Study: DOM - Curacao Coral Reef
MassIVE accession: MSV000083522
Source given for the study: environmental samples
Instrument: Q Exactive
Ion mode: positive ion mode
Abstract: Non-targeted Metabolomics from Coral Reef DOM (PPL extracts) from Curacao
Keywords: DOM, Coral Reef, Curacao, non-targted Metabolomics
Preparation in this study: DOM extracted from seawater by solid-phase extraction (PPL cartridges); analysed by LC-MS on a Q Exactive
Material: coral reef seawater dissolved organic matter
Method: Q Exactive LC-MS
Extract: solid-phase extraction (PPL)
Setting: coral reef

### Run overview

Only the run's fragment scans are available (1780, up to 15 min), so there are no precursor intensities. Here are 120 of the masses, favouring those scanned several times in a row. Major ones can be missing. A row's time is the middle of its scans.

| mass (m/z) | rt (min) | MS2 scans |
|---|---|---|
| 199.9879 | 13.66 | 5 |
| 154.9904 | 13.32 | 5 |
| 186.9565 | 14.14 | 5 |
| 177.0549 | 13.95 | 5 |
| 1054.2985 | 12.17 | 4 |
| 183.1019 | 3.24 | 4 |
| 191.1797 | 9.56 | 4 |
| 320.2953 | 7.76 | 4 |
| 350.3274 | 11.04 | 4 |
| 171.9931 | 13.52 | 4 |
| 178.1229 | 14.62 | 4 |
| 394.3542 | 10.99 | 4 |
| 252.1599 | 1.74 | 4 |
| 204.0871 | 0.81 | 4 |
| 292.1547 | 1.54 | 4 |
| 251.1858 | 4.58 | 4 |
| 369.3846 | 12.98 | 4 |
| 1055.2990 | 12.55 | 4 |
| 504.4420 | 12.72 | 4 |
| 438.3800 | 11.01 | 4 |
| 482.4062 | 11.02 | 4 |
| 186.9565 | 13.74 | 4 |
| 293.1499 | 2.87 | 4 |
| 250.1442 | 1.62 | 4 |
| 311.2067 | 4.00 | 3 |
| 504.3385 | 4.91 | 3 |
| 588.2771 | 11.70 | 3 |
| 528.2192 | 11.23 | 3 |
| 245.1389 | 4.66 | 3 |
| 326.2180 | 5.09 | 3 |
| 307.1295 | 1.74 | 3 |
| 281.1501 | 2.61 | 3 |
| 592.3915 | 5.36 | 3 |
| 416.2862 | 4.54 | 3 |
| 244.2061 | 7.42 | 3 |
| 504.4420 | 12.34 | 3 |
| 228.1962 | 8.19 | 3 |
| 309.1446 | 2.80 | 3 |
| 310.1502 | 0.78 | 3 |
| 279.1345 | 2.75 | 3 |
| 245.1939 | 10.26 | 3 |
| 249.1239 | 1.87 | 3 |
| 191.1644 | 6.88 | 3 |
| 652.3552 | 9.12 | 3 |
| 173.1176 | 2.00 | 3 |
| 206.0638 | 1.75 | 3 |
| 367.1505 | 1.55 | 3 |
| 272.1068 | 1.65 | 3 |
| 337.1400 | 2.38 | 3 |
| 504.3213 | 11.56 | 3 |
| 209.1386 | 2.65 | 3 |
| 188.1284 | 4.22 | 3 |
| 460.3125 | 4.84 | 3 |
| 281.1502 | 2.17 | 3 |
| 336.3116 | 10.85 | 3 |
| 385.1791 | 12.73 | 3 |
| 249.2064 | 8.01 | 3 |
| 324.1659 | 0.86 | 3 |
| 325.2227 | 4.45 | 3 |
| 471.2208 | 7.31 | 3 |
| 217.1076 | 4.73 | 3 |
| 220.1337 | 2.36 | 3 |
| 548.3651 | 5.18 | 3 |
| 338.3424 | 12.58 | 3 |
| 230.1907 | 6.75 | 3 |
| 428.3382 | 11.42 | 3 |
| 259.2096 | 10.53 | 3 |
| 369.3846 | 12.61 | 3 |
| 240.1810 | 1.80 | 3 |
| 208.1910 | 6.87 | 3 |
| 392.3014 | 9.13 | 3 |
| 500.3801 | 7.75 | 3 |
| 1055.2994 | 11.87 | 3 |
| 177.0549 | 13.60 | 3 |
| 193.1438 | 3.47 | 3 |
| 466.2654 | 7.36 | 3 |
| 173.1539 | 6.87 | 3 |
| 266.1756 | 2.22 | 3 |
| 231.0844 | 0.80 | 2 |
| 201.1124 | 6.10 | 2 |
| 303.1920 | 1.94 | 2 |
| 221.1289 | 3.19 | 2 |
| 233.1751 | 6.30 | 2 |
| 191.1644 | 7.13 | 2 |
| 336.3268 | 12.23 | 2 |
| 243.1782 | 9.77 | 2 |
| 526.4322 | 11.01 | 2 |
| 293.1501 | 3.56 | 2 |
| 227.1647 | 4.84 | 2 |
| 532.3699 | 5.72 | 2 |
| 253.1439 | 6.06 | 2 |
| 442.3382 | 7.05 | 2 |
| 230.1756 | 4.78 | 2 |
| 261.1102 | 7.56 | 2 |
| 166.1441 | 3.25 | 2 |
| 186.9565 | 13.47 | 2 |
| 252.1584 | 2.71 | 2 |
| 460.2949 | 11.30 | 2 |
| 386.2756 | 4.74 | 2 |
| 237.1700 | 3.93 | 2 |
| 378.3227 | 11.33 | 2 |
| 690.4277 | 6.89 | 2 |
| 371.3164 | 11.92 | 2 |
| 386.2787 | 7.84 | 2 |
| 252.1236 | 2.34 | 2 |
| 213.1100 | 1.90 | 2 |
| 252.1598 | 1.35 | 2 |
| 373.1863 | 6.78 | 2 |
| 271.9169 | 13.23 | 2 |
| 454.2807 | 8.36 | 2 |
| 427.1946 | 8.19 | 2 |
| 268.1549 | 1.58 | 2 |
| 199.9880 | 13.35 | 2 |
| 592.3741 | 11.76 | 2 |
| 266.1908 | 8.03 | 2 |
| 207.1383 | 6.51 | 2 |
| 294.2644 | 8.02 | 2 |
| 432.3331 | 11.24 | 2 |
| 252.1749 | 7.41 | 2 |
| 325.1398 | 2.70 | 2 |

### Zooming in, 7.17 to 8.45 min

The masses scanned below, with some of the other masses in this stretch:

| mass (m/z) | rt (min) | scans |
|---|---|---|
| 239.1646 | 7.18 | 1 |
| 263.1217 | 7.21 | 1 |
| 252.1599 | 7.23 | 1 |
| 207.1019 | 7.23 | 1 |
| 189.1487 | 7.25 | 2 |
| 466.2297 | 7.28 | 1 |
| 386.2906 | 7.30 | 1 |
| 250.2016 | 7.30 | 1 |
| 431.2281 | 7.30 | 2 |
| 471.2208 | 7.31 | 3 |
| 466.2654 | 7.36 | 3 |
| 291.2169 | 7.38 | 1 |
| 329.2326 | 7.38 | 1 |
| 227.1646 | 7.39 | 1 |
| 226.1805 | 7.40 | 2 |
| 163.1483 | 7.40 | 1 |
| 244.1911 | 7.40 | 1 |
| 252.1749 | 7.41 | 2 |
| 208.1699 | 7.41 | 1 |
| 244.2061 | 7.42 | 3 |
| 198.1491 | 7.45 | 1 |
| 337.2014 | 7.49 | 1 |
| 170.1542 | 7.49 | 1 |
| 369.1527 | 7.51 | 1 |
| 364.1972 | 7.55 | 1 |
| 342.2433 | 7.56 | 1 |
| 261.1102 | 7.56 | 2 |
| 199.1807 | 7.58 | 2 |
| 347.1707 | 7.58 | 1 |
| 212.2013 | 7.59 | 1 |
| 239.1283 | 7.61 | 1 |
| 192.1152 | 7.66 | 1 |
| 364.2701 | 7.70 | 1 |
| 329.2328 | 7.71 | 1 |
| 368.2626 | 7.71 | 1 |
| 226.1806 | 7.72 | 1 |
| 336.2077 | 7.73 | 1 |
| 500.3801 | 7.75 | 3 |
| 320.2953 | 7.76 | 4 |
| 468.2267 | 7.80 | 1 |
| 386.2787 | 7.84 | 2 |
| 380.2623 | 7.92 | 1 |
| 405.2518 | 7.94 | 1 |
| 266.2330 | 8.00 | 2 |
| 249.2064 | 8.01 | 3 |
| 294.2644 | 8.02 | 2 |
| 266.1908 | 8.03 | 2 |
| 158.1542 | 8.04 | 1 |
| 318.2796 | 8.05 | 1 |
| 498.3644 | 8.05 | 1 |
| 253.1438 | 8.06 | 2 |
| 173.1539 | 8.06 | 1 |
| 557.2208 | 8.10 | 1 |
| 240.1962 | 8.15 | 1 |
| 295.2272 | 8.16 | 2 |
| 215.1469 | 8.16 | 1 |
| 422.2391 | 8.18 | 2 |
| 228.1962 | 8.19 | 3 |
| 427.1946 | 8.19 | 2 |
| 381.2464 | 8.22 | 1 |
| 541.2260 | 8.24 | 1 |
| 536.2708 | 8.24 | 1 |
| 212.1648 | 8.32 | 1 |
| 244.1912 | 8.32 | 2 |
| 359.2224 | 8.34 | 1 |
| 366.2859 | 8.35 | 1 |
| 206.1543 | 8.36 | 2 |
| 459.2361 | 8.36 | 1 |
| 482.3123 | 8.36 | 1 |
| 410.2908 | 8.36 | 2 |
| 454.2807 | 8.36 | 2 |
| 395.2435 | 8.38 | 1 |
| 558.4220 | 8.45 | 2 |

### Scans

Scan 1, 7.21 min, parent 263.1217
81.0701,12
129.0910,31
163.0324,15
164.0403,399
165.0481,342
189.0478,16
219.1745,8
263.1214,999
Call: Formula C14H18N2OS ([M+H]+), rings plus double bonds: 7. No structure assigned.
Peaks: 263.1214 C14H19N2OS+ (precursor); 165.0481 C8H9N2S+; 164.0403 C8H8N2S+•

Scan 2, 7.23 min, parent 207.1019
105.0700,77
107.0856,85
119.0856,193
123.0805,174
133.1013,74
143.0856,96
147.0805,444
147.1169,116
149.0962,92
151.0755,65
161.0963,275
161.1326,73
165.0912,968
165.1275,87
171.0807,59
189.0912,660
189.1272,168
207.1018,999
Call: Likely formula C12H14O3 ([M+H]+, ion C12H15O3+). Confidence 0.96.
Peaks: 207.1018 C12H15O3+ (precursor); 189.0912 C12H13O2+; 171.0807 C12H11O+; 165.0912 C10H13O2+; 161.0963 C11H13O+; 151.0755 C9H11O2+; 149.0962 C10H13O+; 147.0805 C10H11O+; 143.0856 C11H11+; 133.1013 C10H13+; 123.0805 C8H11O+; 119.0856 C9H11+; 107.0856 C8H11+; 105.0700 C8H9+

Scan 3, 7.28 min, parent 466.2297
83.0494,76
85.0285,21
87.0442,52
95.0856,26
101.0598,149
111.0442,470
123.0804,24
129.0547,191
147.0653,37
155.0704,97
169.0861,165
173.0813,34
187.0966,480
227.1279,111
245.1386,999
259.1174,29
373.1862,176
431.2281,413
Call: Tentative composition C20H36NO11+. Confidence 0.68.
Structure candidates for C20H32O11 [M+NH4]+, most likely first: 36% CC(O)CC(=O)OC(C)CC(=O)OC(C)CC(=O)OC(C)CC(=O)OC(C)CC(=O)O; 64% none of these
Peaks: 373.1862 C18H29O8+; 245.1386 C12H21O5+; 227.1279 C12H19O4+; 187.0966 C9H15O4+; 169.0861 C9H13O3+; 155.0704 C8H11O3+; 129.0547 C6H9O3+; 111.0442 C6H7O2+; 101.0598 C5H9O2+; 87.0442 C4H7O2+; 83.0494 C5H7O+

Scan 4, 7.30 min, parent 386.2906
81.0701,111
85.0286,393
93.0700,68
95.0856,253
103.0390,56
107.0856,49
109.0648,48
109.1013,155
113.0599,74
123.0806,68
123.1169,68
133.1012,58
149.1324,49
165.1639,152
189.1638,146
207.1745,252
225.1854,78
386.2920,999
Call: Lipid: CAR 14:1;O (C21H39NO5, [M+H]+).
Peaks: 386.2920 C21H40NO5+ (precursor); 225.1854 C14H25O2+; 207.1745 C14H23O+; 189.1638 C14H21+; 165.1639 C12H21+; 149.1324 C11H17+; 133.1012 C10H13+; 123.1169 C9H15+; 123.0806 C8H11O+; 113.0599 C6H9O2+; 109.1013 C8H13+; 109.0648 C7H9O+; 107.0856 C8H11+; 103.0390 C4H7O3+; 95.0856 C7H11+; 93.0700 C7H9+; 85.0286 C4H5O2+; 81.0701 C6H9+

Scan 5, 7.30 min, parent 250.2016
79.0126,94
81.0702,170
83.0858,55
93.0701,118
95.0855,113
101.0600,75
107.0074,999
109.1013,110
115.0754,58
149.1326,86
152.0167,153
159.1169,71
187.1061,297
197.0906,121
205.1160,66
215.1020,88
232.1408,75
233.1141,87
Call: No confident formula. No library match.

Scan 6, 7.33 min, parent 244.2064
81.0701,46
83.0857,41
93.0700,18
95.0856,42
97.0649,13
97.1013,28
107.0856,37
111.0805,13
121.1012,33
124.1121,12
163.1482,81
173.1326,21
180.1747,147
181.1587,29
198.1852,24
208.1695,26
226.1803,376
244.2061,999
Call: By mass alone: 173.1326 C13H17+, 163.1482 C12H19+, 121.1012 C9H13+, 107.0856 C8H11+, 97.1013 C7H13+, 95.0856 C7H11+, 83.0857 C6H11+, 81.0701 C6H9+. No confident formula. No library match.

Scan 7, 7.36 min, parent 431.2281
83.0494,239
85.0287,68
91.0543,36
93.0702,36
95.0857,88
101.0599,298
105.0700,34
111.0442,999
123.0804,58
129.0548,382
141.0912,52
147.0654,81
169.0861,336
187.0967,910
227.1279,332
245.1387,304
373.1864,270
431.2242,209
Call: Likely formula C21H34O9 ([M+H]+, ion C21H35O9+). Confidence 0.84.
Peaks: 431.2242 C21H35O9+ (precursor); 373.1864 C18H29O8+; 245.1387 C12H21O5+; 227.1279 C12H19O4+; 187.0967 C9H15O4+; 169.0861 C9H13O3+; 147.0654 C6H11O4+; 141.0912 C8H13O2+; 129.0548 C6H9O3+; 123.0804 C8H11O+; 111.0442 C6H7O2+; 101.0599 C5H9O2+; 95.0857 C7H11+; 85.0287 C4H5O2+; 83.0494 C5H7O+

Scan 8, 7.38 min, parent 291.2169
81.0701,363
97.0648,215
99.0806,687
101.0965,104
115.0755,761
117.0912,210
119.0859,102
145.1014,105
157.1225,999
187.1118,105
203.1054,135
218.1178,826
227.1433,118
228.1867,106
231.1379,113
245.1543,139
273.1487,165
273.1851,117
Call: Likely formula C15H30O5 ([M+H]+, ion C15H31O5+). Confidence 0.82.
Peaks: 157.1225 C9H17O2+; 145.1014 C11H13+; 119.0859 C9H11+; 117.0912 C6H13O2+; 115.0755 C6H11O2+; 101.0965 C6H13O+; 99.0806 C6H11O+; 97.0648 C6H9O+; 81.0701 C6H9+

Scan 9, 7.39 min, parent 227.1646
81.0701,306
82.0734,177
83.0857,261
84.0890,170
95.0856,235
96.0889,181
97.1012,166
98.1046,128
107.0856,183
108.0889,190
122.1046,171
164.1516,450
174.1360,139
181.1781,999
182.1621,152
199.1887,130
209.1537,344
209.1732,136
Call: Likely formula C13H22O3 ([M+H]+, ion C13H23O3+).

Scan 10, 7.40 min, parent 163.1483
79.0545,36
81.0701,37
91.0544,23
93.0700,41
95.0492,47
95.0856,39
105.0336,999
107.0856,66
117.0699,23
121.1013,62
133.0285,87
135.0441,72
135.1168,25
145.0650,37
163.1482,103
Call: Tentative composition C12H19+.

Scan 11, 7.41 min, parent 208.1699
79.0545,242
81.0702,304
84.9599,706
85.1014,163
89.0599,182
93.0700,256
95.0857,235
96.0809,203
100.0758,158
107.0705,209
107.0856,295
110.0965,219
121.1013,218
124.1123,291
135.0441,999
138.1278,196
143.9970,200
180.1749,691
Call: Composition C13H22NO+; not identified further. This scan alone may not settle the call. Confidence 0.97.
Structure candidates for C13H23NO2 [M+H-H2O]+, most likely first: 20% 12-cyanododecanoic acid, N#CCCCCCCCCCCCC(=O)O; 80% none of these
Peaks: 180.1749 C12H22N+; 138.1278 C9H16N+; 124.1123 C8H14N+; 121.1013 C9H13+; 110.0965 C7H12N+; 107.0856 C8H11+; 100.0758 C5H10NO+; 96.0809 C6H10N+; 95.0857 C7H11+; 93.0700 C7H9+; 85.1014 C6H13+; 81.0702 C6H9+; 79.0545 C6H7+

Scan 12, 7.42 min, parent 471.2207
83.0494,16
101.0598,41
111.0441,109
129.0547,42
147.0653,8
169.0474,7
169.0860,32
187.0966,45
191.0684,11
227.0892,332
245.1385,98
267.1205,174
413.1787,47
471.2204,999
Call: Likely formula C21H36O10 ([M+Na]+, ion C21H36NaO10+). Confidence 0.99.
Peaks: 471.2204 C21H36NaO10+ (precursor); 413.1787 C18H30NaO9+; 267.1205 C12H20NaO5+; 245.1385 C12H21O5+; 227.0892 C9H16NaO5+; 187.0966 C9H15O4+; 169.0860 C9H13O3+; 129.0547 C6H9O3+; 111.0441 C6H7O2+; 101.0598 C5H9O2+; 83.0494 C5H7O+

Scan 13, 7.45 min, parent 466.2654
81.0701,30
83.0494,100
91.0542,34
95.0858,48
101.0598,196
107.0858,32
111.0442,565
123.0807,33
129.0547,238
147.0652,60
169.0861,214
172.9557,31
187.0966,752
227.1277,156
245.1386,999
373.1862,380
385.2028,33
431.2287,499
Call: Comes out with scan 12, and the two masses fit one molecule, C21H36O10, as [M+Na]+ there and [M+NH4]+ here. The ion is then C21H40NO10+.
Peaks: 431.2287 C21H35O9+; 373.1862 C18H29O8+; 245.1386 C12H21O5+; 227.1277 C12H19O4+; 187.0966 C9H15O4+; 169.0861 C9H13O3+; 147.0652 C6H11O4+; 129.0547 C6H9O3+; 111.0442 C6H7O2+; 101.0598 C5H9O2+; 95.0858 C7H11+; 83.0494 C5H7O+

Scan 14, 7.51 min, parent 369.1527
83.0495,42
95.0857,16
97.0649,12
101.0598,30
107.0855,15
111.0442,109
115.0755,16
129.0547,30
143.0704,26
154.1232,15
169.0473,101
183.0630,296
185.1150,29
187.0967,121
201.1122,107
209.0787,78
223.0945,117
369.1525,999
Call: Likely formula C16H26O8 ([M+Na]+, ion C16H26NaO8+). Confidence 0.99. Class: Carboxylic acids and derivatives.
Peaks: 369.1525 C16H26NaO8+ (precursor); 223.0945 C10H16NaO4+; 209.0787 C9H14NaO4+; 201.1122 C10H17O4+; 187.0967 C9H15O4+; 185.1150 C8H18NaO3+; 183.0630 C7H12NaO4+; 169.0473 C6H10NaO4+; 143.0704 C7H11O3+; 129.0547 C6H9O3+; 115.0755 C6H11O2+; 111.0442 C6H7O2+; 107.0855 C8H11+; 101.0598 C5H9O2+; 97.0649 C6H9O+; 95.0857 C7H11+; 83.0495 C5H7O+

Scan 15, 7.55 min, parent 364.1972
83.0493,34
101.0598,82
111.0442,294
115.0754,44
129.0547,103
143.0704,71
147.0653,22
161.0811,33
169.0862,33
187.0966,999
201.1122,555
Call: Elutes with scan 14, and the two masses fit one molecule, C16H26O8, as [M+Na]+ there and [M+NH4]+ here. The ion is then C16H30NO8+.
Peaks: 201.1122 C10H17O4+; 187.0966 C9H15O4+; 143.0704 C7H11O3+; 129.0547 C6H9O3+; 115.0754 C6H11O2+; 111.0442 C6H7O2+; 101.0598 C5H9O2+

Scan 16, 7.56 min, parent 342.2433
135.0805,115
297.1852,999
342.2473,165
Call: Tentative composition C22H32NO2+. Confidence 0.81.
Peaks: 297.1852 C20H25O2+; 135.0805 C9H11O+

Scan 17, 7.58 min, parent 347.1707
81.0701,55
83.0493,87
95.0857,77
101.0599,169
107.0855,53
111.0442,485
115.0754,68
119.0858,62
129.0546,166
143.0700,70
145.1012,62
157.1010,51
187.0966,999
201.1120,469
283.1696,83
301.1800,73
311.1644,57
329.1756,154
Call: Appears at about the same time as scan 14, and the two masses fit one molecule, C16H26O8, as [M+Na]+ there and [M+H]+ here. So this ion is probably C16H27O8+.
Peaks: 201.1120 C10H17O4+; 187.0966 C9H15O4+; 157.1010 C12H13+; 145.1012 C11H13+; 143.0700 C7H11O3+; 129.0546 C6H9O3+; 119.0858 C9H11+; 115.0754 C6H11O2+; 111.0442 C6H7O2+; 107.0855 C8H11+; 101.0599 C5H9O2+; 95.0857 C7H11+; 83.0493 C5H7O+; 81.0701 C6H9+

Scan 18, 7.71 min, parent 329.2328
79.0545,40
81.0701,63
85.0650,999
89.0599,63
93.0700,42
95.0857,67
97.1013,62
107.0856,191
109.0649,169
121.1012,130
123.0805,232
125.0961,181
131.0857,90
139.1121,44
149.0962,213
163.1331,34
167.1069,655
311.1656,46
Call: Composition C18H33O5+; not identified further. Confidence 0.99.
Peaks: 167.1069 C10H15O2+; 149.0962 C10H13O+; 139.1121 C9H15O+; 131.0857 C10H11+; 125.0961 C8H13O+; 123.0805 C8H11O+; 121.1012 C9H13+; 109.0649 C7H9O+; 107.0856 C8H11+; 97.1013 C7H13+; 95.0857 C7H11+; 93.0700 C7H9+; 85.0650 C5H9O+; 81.0701 C6H9+; 79.0545 C6H7+

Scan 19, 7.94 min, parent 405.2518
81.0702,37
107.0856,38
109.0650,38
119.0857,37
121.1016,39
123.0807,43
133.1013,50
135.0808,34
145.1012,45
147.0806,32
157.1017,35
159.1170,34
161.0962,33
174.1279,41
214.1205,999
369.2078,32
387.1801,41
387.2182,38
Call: Composition C24H34N2NaO2+; not identified further. Confidence 0.96.
Peaks: 214.1205 C12H17NNaO+; 174.1279 C12H16N+; 145.1012 C11H13+; 133.1013 C10H13+; 123.0807 C8H11O+

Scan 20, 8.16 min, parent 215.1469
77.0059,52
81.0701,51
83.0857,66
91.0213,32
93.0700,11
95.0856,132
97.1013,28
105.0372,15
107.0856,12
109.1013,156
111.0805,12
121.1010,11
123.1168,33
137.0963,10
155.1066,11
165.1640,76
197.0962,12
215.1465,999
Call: Likely formula C12H22OS ([M+H]+, ion C12H23OS+). Confidence 0.91.
Peaks: 215.1465 C12H23OS+ (precursor); 165.1640 C12H21+; 137.0963 C9H13O+; 123.1168 C9H15+; 121.1010 C9H13+; 111.0805 C7H11O+; 109.1013 C8H13+; 107.0856 C8H11+; 105.0372 C4H9OS+; 97.1013 C7H13+; 95.0856 C7H11+; 93.0700 C7H9+; 91.0213 C3H7OS+; 83.0857 C6H11+; 81.0701 C6H9+; 77.0059 C2H5OS+

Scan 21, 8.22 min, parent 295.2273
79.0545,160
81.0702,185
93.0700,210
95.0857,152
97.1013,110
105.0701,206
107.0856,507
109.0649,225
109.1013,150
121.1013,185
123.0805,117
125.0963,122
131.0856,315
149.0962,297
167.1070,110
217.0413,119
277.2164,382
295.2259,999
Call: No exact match. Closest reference: FA 18:3;O2 ([M+H-H2O]+ 293.2111), shifted by +2.0157 (+H2). Ion formula C18H31O3+. Suggests two more hydrogens (a reduced form). The scaffold is a hypothesis.
Peaks: 295.2259 C18H31O3+ (precursor); 277.2164 C18H29O2+; 149.0962 C10H13O+; 131.0856 C10H11+; 125.0963 C8H13O+; 123.0805 C8H11O+; 121.1013 C9H13+; 109.1013 C8H13+; 109.0649 C7H9O+; 107.0856 C8H11+; 105.0701 C8H9+; 97.1013 C7H13+; 95.0857 C7H11+; 93.0700 C7H9+; 81.0702 C6H9+; 79.0545 C6H7+

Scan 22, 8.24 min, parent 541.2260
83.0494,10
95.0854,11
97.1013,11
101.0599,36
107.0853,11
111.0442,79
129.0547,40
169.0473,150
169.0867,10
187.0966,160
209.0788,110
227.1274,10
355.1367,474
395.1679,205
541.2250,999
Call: Likely formula C24H38O12 ([M+Na]+, ion C24H38NaO12+). Confidence 0.99. Class: Carboxylic acids and derivatives.
Peaks: 541.2250 C24H38NaO12+ (precursor); 395.1679 C18H28NaO8+; 355.1367 C15H24NaO8+; 209.0788 C9H14NaO4+; 187.0966 C9H15O4+; 169.0473 C6H10NaO4+; 129.0547 C6H9O3+; 111.0442 C6H7O2+; 101.0599 C5H9O2+

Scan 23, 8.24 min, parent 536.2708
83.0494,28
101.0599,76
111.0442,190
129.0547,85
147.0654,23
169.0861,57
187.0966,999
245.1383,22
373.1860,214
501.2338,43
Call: Appears at about the same time as scan 22, and together they fit one molecule, C24H38O12, as [M+Na]+ there and [M+NH4]+ here. The ion is then C24H42NO12+.
Peaks: 501.2338 C24H37O11+; 373.1860 C18H29O8+; 187.0966 C9H15O4+; 169.0861 C9H13O3+; 129.0547 C6H9O3+; 111.0442 C6H7O2+; 101.0599 C5H9O2+

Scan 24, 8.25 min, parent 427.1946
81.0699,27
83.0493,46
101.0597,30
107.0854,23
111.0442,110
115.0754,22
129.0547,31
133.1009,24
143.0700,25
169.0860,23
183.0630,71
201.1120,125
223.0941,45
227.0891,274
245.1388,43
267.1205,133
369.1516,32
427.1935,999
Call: Likely formula C19H32O9 ([M+Na]+, ion C19H32NaO9+). Confidence 0.93.
Peaks: 427.1935 C19H32NaO9+ (precursor); 369.1516 C16H26NaO8+; 267.1205 C12H20NaO5+; 245.1388 C12H21O5+; 227.0891 C9H16NaO5+; 223.0941 C10H16NaO4+; 201.1120 C10H17O4+; 183.0630 C7H12NaO4+; 169.0860 C9H13O3+; 143.0700 C7H11O3+; 133.1009 C10H13+; 129.0547 C6H9O3+; 115.0754 C6H11O2+; 111.0442 C6H7O2+; 107.0854 C8H11+; 101.0597 C5H9O2+; 83.0493 C5H7O+; 81.0699 C6H9+

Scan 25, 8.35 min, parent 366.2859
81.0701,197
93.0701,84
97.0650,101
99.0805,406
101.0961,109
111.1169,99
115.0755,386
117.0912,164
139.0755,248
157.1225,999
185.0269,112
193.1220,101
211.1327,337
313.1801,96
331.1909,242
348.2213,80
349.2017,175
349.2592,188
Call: Likely formula C18H36O6 ([M+NH4]+, ion C18H40NO6+). Confidence 0.93.
Peaks: 349.2592 C18H37O6+; 193.1220 C12H17O2+; 157.1225 C9H17O2+; 139.0755 C8H11O2+; 117.0912 C6H13O2+; 115.0755 C6H11O2+; 111.1169 C8H15+; 101.0961 C6H13O+; 99.0805 C6H11O+; 97.0650 C6H9O+; 93.0701 C7H9+; 81.0701 C6H9+

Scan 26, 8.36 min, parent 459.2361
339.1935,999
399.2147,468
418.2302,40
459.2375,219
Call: Likely formula C24H36O7 ([M+Na]+, ion C24H36NaO7+). Confidence 0.97.
Structure candidates for C24H36O7 [M+Na]+, most likely first: 8% C=C1CC2OC3C4C(CC(C)C(OC(C)=O)C24)C(C)COC3(C)C(OC(C)=O)CC1O; 3% CC(=O)OC1(C)CCC(=O)C(C)=CC2OC1C1C(C(C)C)C(O)CC(C)(OC(C)=O)C21 (in silico); 3% hirsutalin K, C=C1CC2(O)OC(C3C(C(C)C)CCC(C)(OC(C)=O)C32)C(C)(OC(C)=O)CCC1=O; 86% none of these
Peaks: 459.2375 C24H36NaO7+ (precursor); 399.2147 C22H32NaO5+; 339.1935 C20H28NaO3+

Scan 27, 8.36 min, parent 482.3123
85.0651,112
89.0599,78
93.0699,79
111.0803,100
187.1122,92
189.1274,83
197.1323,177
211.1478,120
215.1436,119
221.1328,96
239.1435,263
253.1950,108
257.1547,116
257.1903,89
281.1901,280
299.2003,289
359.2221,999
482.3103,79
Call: Likely formula C26H40O7 ([M+NH4]+, ion C26H44NO7+). Some main peaks are unassigned, so the spectrum may be mixed.

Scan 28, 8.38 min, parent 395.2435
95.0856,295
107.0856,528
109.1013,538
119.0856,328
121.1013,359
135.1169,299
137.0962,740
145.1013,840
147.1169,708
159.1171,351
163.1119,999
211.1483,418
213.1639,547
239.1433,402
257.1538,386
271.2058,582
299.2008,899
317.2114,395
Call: Likely formula C22H34O6 ([M+H]+, ion C22H35O6+). Confidence 0.92.
Peaks: 317.2114 C20H29O3+; 299.2008 C20H27O2+; 271.2058 C19H27O+; 213.1639 C16H21+; 211.1483 C16H19+; 163.1119 C11H15O+; 159.1171 C12H15+; 147.1169 C11H15+; 145.1013 C11H13+; 137.0962 C9H13O+; 135.1169 C10H15+; 121.1013 C9H13+; 119.0856 C9H11+; 109.1013 C8H13+; 107.0856 C8H11+; 95.0856 C7H11+

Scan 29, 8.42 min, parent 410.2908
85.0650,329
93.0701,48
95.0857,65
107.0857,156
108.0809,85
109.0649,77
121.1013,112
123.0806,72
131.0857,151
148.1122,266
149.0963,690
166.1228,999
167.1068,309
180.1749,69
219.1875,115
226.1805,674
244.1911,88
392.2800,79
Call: Likely formula C23H39NO5 ([M+H]+, ion C23H40NO5+). Confidence 0.85.
Peaks: 392.2800 C23H38NO4+; 244.1911 C13H26NO3+; 226.1805 C13H24NO2+; 180.1749 C12H22N+; 167.1068 C10H15O2+; 166.1228 C10H16NO+; 149.0963 C10H13O+; 148.1122 C10H14N+; 131.0857 C10H11+; 123.0806 C8H11O+; 121.1013 C9H13+; 109.0649 C7H9O+; 108.0809 C7H10N+; 107.0857 C8H11+; 95.0857 C7H11+; 93.0701 C7H9+; 85.0650 C5H9O+

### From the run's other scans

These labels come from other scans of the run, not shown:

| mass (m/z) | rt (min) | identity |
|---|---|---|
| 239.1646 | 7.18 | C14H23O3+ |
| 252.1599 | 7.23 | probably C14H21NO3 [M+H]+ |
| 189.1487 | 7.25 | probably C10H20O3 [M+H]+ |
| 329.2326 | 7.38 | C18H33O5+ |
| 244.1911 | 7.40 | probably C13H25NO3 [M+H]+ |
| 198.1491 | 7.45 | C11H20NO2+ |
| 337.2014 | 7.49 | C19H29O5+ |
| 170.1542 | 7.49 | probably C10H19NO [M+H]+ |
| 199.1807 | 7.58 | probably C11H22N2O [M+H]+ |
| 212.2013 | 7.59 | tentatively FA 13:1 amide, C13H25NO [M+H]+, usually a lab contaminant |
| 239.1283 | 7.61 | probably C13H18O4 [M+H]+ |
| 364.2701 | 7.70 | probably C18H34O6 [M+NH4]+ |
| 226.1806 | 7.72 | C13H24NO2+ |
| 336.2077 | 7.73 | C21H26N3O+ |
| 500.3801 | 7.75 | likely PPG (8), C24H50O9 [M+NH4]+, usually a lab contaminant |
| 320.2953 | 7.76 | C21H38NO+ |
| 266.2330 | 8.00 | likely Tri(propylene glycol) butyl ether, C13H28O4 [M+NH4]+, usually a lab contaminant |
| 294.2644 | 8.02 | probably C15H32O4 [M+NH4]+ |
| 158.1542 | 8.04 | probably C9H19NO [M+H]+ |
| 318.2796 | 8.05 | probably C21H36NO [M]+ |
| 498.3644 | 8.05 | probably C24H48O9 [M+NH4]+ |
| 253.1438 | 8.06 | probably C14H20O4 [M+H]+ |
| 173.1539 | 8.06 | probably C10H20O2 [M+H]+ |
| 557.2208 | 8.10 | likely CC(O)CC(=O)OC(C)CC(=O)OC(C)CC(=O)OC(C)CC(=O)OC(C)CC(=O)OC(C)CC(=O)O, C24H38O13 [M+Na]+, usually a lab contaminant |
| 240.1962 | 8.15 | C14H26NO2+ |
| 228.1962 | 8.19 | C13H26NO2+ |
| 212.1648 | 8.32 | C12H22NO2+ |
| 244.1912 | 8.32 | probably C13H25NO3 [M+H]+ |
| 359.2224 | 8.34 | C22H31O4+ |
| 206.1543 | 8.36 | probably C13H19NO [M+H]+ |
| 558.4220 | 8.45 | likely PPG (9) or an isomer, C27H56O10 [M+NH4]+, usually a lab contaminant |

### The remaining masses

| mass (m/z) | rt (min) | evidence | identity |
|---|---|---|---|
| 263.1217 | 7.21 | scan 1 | probably C14H18N2OS [M+H]+ |
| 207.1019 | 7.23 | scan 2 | probably C12H14O3 [M+H]+ |
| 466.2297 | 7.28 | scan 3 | tentatively C20H36NO11+ |
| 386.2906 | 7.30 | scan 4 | CAR 14:1;O, C21H39NO5 [M+H]+ |
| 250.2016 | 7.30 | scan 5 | unassigned |
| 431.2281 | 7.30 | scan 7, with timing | probably [M+H-H2O]+ of the molecule that gives 466.2654 (C21H36O10) |
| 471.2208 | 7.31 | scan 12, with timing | probably [M+Na]+ of the molecule that gives 466.2654 (C21H36O10) |
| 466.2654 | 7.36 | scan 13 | probably C21H36O10 [M+NH4]+ |
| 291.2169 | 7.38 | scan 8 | probably C15H30O5 [M+H]+ |
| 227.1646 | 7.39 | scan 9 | probably C13H22O3 [M+H]+ |
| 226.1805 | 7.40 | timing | probably [M+H-H2O]+ of the molecule that gives 244.1911 (C13H25NO3) |
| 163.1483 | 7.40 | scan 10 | tentatively C12H19+ |
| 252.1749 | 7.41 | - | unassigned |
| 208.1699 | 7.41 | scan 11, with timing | probably [M+H-2H2O]+ of the molecule that gives 244.1911 (C13H25NO3) |
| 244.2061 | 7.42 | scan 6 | unassigned |
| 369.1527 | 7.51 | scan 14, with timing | probably [M+Na]+ of the molecule that gives 347.1707 (C16H26O8) |
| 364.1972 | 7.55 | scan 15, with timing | probably [M+NH4]+ of the molecule that gives 347.1707 (C16H26O8) |
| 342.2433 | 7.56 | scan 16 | tentatively C22H32NO2+ |
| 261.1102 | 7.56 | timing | probably [M+Na]+ of the molecule that gives 239.1283 (C13H18O4) |
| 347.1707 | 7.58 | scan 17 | probably C16H26O8 [M+H]+ |
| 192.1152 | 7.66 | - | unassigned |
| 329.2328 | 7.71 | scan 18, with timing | probably [M+H-H2O]+ of the molecule that gives 364.2701 (C18H34O6) |
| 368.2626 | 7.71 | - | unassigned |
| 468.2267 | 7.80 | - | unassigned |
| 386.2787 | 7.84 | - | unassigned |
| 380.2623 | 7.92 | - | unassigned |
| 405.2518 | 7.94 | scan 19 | C24H34N2NaO2+ |
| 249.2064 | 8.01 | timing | probably [M+H]+ of the molecule that gives 266.2330 (likely Tri(propylene glycol) butyl ether), usually a lab contaminant |
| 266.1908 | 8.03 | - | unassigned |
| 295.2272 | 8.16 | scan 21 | C18H31O3+ |
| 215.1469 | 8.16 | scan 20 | probably C12H22OS [M+H]+ |
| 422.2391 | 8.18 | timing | probably [M+NH4]+ of the molecule that gives 427.1946 (C19H32O9) |
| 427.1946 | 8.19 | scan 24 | probably C19H32O9 [M+Na]+ |
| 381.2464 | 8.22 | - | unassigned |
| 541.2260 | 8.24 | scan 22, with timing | probably [M+Na]+ of the molecule that gives 536.2708 (C24H38O12) |
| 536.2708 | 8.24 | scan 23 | probably C24H38O12 [M+NH4]+ |
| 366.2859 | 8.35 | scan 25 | probably C18H36O6 [M+NH4]+ |
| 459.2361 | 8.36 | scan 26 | probably C24H36O7 [M+Na]+ |
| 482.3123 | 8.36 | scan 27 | probably C26H40O7 [M+NH4]+ (the spectrum may be mixed) |
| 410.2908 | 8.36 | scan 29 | probably C23H39NO5 [M+H]+ |
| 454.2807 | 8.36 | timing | probably [M+NH4]+ of the molecule that gives 459.2361 (C24H36O7) |
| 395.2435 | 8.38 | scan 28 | probably C22H34O6 [M+H]+ |

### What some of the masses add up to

- At 7.36 min, 3 masses probably come from one molecule, C21H36O10: 466.2654 [M+NH4]+, 471.2208 [M+Na]+ and 431.2281 [M+H-H2O]+.
- At 7.40 min, 3 masses probably come from one molecule, C13H25NO3: 244.1911 [M+H]+, 226.1805 [M+H-H2O]+ and 208.1699 [M+H-2H2O]+.
- At 7.58 min, 3 masses probably come from one molecule, C16H26O8: 347.1707 [M+H]+, 369.1527 [M+Na]+ and 364.1972 [M+NH4]+.
- At 7.61 min, 2 masses probably come from one molecule, C13H18O4: 239.1283 [M+H]+ and 261.1102 [M+Na]+.
- At 7.70 min, 2 masses probably come from one molecule, C18H34O6: 364.2701 [M+NH4]+ and 329.2328 [M+H-H2O]+.
- At 8.00 min, 2 masses probably come from one molecule, likely Tri(propylene glycol) butyl ether (C13H28O4), usually a lab contaminant: 266.2330 [M+NH4]+ and 249.2064 [M+H]+.
- At 8.19 min, 2 masses probably come from one molecule, C19H32O9: 427.1946 [M+Na]+ and 422.2391 [M+NH4]+.
- At 8.24 min, 2 masses probably come from one molecule, C24H38O12: 536.2708 [M+NH4]+ and 541.2260 [M+Na]+.
- At 8.36 min, 2 masses probably come from one molecule, C24H36O7: 459.2361 [M+Na]+ and 454.2807 [M+NH4]+.